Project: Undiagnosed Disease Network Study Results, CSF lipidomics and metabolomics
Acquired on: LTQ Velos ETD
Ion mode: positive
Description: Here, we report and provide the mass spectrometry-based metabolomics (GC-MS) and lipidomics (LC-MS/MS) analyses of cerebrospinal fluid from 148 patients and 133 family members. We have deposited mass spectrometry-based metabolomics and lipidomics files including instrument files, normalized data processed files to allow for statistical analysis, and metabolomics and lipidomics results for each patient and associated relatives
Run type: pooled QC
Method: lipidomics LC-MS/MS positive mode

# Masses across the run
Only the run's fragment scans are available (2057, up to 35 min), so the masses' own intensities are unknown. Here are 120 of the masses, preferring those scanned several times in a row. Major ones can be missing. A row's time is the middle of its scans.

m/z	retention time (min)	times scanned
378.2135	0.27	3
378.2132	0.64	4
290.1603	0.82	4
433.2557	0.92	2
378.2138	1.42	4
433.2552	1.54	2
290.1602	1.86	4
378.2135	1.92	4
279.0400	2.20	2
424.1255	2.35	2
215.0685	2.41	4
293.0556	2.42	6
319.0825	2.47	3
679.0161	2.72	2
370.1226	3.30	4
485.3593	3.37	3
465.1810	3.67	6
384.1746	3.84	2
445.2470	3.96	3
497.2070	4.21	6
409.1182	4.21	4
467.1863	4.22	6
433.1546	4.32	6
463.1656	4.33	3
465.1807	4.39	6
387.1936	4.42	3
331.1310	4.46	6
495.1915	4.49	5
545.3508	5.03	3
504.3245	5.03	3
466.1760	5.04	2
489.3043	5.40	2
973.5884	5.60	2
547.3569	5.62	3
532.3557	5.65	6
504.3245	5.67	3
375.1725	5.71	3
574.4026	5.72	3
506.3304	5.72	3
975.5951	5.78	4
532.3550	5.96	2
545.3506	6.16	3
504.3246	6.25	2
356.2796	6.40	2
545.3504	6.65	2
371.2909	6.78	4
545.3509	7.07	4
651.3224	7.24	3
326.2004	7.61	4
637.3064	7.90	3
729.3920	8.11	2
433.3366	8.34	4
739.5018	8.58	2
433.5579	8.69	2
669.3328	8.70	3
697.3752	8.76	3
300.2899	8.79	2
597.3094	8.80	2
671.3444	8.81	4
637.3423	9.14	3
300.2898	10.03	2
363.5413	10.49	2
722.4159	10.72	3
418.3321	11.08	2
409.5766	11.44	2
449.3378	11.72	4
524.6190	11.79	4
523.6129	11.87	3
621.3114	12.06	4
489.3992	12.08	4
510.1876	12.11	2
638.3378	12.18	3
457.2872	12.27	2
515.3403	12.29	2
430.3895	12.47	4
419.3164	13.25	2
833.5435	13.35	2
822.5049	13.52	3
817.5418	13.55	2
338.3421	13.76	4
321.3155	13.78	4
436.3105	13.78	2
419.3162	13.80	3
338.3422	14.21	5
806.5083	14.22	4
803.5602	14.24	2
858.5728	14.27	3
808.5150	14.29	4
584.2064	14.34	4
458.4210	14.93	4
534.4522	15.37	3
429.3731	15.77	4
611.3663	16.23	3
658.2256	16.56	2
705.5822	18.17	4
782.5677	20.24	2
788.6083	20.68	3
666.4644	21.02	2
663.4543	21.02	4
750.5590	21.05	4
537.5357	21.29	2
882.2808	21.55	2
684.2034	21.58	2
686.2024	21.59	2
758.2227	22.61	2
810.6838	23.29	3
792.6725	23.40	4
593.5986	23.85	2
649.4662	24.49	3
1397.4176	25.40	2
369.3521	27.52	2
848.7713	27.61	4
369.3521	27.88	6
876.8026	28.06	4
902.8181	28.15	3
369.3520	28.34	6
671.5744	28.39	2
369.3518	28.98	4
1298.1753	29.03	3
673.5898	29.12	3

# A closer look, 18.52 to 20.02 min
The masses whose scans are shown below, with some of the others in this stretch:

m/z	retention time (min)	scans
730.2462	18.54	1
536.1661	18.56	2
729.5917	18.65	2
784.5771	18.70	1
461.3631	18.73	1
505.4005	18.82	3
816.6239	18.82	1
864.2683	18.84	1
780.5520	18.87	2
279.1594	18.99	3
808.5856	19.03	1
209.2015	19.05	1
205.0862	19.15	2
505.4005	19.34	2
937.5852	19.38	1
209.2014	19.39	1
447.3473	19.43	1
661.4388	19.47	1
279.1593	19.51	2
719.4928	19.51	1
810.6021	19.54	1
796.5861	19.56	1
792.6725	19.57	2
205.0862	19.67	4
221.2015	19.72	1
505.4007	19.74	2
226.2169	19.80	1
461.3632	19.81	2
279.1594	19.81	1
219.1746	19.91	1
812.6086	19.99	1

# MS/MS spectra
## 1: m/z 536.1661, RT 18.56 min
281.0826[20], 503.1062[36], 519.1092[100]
Likely siloxane background ion. A better scan would help confirm this.

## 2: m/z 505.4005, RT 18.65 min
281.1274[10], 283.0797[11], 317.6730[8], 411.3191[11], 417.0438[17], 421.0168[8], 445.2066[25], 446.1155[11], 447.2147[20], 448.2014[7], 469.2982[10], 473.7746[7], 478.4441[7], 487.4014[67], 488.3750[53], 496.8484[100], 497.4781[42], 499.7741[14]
Ion formula probably C30H53N2O4+.

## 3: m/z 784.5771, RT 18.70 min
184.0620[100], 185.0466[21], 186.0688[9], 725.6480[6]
Ion formula probably C44H81NO8P+. What was isolated is the M+2 isotope of that ion.

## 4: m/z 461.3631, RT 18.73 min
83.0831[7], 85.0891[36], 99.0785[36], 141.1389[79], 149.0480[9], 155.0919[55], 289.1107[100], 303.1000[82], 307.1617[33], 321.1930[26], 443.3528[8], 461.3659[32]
The ion is C29H49O4+. A better scan would help confirm this. Much of the strong signal is not assigned to this ion.

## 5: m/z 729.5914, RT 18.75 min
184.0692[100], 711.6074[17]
The ion is C41H82N2O6P+.

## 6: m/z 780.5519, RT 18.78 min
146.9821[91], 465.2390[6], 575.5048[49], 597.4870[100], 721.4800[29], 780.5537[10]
Likely formula C42H80NO8P ([M+Na]+, ion C42H80NNaO8P+). Class: Glycerophospholipids.
Peaks: 780.5537 C42H80NNaO8P+ precursor; 721.4800 C39H71NaO8P+ (loss of C3H9N); 575.5048 C37H67O4+; 465.2390 C23H39NaO6P+; 146.9821 C2H5NaO4P+

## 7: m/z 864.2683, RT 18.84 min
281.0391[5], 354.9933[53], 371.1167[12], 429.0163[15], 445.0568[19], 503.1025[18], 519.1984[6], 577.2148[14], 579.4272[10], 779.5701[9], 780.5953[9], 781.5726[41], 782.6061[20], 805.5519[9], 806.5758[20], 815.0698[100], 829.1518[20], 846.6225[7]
Likely siloxane background ion. A better scan would help confirm this.

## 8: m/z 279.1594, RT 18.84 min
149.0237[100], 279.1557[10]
Tentatively Dibutyl phthalate, CCCCOC(=O)c1ccccc1C(=O)OCCCC or a related isomer (C16H22O4, [M+H]+). Class: Benzene and substituted derivatives.
Peaks: 149.0237 C8H5O3+

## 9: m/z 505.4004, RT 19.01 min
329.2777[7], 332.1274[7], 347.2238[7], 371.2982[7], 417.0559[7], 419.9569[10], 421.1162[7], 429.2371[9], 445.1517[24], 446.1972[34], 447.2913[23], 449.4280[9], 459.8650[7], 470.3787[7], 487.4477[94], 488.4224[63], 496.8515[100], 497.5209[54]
Ion formula probably C30H53N2O4+. A better scan would help confirm this. Much of the strong signal is not assigned to this ion.

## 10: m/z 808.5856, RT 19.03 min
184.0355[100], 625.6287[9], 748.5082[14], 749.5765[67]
Ion formula probably C46H83NO8P+. A better scan would help confirm this.

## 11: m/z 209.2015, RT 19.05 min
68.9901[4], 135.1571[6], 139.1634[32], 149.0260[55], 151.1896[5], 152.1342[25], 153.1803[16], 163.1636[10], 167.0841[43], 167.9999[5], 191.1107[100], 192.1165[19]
The ion is C13H25N2+. A better scan would help confirm this.

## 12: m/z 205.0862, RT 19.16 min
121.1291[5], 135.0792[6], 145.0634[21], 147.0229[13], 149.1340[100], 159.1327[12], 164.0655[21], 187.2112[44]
Ion formula probably C12H13O3+. A better scan would help confirm this. Much of the strong signal is not assigned to this ion.

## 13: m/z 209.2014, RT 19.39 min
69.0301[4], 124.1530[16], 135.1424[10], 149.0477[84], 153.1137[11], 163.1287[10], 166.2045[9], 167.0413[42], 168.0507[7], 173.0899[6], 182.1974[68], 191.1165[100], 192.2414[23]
The ion is C13H25N2+. A better scan would help confirm this.

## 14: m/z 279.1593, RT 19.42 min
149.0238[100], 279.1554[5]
Likely formula C16H22O4 ([M+H]+, ion C16H23O4+). Class: Benzene and substituted derivatives.
Peaks: 149.0238 C8H5O3+
Possible structures for C16H22O4 [M+H]+ (probability): Dibutyl phthalate, CCCCOC(=O)c1ccccc1C(=O)OCCCC (35%); Diisobutyl phthalate, CC(C)COC(=O)c1ccccc1C(=O)OCC(C)C (7%); Octyl hydrogen phthalate, CCCCCCCCOC(=O)c1ccccc1C(=O)O (6%); something else (52%)

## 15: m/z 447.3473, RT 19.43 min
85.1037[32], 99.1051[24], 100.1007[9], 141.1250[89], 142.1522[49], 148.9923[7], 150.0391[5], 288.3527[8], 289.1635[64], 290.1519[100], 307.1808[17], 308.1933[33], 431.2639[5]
Ion formula probably C28H47O4+. Much of the strong signal is not assigned to this ion.

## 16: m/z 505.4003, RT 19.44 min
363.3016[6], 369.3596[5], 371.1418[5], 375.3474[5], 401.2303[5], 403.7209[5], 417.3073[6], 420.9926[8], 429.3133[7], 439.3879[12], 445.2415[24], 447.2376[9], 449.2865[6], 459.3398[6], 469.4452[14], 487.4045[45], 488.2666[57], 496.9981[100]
Ion formula probably C30H53N2O4+. A better scan would help confirm this.

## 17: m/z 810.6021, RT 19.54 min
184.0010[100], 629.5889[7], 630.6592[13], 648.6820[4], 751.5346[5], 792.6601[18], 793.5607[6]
Likely formula C46H84NO8P ([M+H]+, ion C46H85NO8P+). Class: Glycerophospholipids. A better scan would help confirm this.
Peaks: 629.5889 C42H77O3+; 184.0010 C3H7NO6P+

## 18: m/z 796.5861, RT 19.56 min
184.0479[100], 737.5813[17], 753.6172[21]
Ion formula probably C45H83NO8P+. A better scan would help confirm this.

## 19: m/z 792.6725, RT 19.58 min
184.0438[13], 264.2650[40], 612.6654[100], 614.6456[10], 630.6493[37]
Ion formula probably C48H90NO7+. A better scan would help confirm this.

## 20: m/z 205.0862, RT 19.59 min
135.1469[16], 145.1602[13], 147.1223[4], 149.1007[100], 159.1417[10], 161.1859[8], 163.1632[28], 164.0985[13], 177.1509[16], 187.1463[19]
Ion formula probably C12H13O3+. A better scan would help confirm this. Much of the strong signal is not assigned to this ion.

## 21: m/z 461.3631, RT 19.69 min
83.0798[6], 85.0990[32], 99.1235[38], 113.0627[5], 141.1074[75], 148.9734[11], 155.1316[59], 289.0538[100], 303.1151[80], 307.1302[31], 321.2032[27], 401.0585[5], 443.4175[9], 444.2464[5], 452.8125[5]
The ion is C29H49O4+. A better scan would help confirm this. Much of the strong signal is not assigned to this ion.

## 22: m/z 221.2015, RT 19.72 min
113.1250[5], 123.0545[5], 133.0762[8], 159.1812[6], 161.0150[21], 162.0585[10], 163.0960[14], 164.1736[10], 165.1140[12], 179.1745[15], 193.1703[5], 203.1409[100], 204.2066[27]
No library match. No confident formula.

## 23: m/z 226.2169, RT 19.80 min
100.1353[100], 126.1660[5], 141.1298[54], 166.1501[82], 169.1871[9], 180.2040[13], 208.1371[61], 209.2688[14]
Ion formula probably C14H28NO+. A better scan would help confirm this. Much of the strong signal is not assigned to this ion.

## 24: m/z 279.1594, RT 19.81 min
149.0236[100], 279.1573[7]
Likely formula C16H22O4 ([M+H]+, ion C16H23O4+). Class: Benzene and substituted derivatives.
Peaks: 279.1573 C16H23O4+ precursor; 149.0236 C8H5O3+
Possible structures for C16H22O4 [M+H]+ (probability): Diisobutyl phthalate, CC(C)COC(=O)c1ccccc1C(=O)OCC(C)C (13%); Dibutyl phthalate, CCCCOC(=O)c1ccccc1C(=O)OCCCC (9%); Octyl hydrogen phthalate, CCCCCCCCOC(=O)c1ccccc1C(=O)O (7%); something else (71%)

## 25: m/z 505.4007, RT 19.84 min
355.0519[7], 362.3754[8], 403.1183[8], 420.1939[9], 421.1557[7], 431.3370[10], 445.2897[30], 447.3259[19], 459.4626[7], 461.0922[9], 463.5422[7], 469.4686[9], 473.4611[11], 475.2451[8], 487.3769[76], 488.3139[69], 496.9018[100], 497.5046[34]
Ion formula probably C30H53N2O4+. A better scan would help confirm this. Much of the strong signal is not assigned to this ion.

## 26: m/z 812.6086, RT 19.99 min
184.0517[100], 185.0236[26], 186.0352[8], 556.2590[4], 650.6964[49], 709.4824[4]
Ion formula probably C46H85NO8P+. What was isolated is the M+2 isotope of that ion.

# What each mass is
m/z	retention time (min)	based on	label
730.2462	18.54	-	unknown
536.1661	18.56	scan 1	probably a siloxane background ion
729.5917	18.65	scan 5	probably C41H82N2O6P+
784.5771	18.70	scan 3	perhaps an isotope peak of C44H81NO8P+
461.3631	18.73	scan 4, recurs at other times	probably C29H49O4+ (the spectrum may be mixed) (perhaps background, or a peak's tail)
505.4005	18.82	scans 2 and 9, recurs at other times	tentatively C30H53N2O4+ (perhaps background, or a peak's tail)
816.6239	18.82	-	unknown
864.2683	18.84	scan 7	probably a siloxane background ion
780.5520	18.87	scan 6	probably C42H80NO8P [M+Na]+
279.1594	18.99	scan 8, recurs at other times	tentatively Dibutyl phthalate or an isomer, C16H22O4 [M+H]+, usually a lab contaminant (perhaps background, or a peak's tail)
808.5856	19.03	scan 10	tentatively C46H83NO8P+
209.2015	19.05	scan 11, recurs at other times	probably C13H25N2+ (perhaps background, or a peak's tail)
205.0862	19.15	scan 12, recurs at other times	tentatively C12H13O3+ (the spectrum may be mixed) (perhaps background, or a peak's tail)
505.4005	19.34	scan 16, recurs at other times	tentatively C30H53N2O4+ (perhaps background, or a peak's tail)
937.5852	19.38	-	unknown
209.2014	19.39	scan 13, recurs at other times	probably C13H25N2+ (perhaps background, or a peak's tail)
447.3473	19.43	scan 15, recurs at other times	tentatively C28H47O4+ (the spectrum may be mixed) (perhaps background, or a peak's tail)
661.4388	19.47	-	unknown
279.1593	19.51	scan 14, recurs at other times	probably C16H22O4 [M+H]+ (perhaps background, or a peak's tail)
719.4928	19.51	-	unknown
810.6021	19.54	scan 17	probably C46H84NO8P [M+H]+
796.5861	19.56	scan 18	tentatively C45H83NO8P+
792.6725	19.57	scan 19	tentatively C48H90NO7+
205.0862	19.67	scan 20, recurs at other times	tentatively C12H13O3+ (the spectrum may be mixed) (perhaps background, or a peak's tail)
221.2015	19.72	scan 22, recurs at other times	unknown (perhaps background, or a peak's tail)
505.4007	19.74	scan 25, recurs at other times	tentatively C30H53N2O4+ (the spectrum may be mixed) (perhaps background, or a peak's tail)
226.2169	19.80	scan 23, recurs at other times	tentatively C14H28NO+ (the spectrum may be mixed) (perhaps background, or a peak's tail)
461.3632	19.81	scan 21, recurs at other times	probably C29H49O4+ (the spectrum may be mixed) (perhaps background, or a peak's tail)
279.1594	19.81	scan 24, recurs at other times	probably C16H22O4 [M+H]+ (perhaps background, or a peak's tail)
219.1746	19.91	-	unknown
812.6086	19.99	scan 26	perhaps an isotope peak of C46H85NO8P+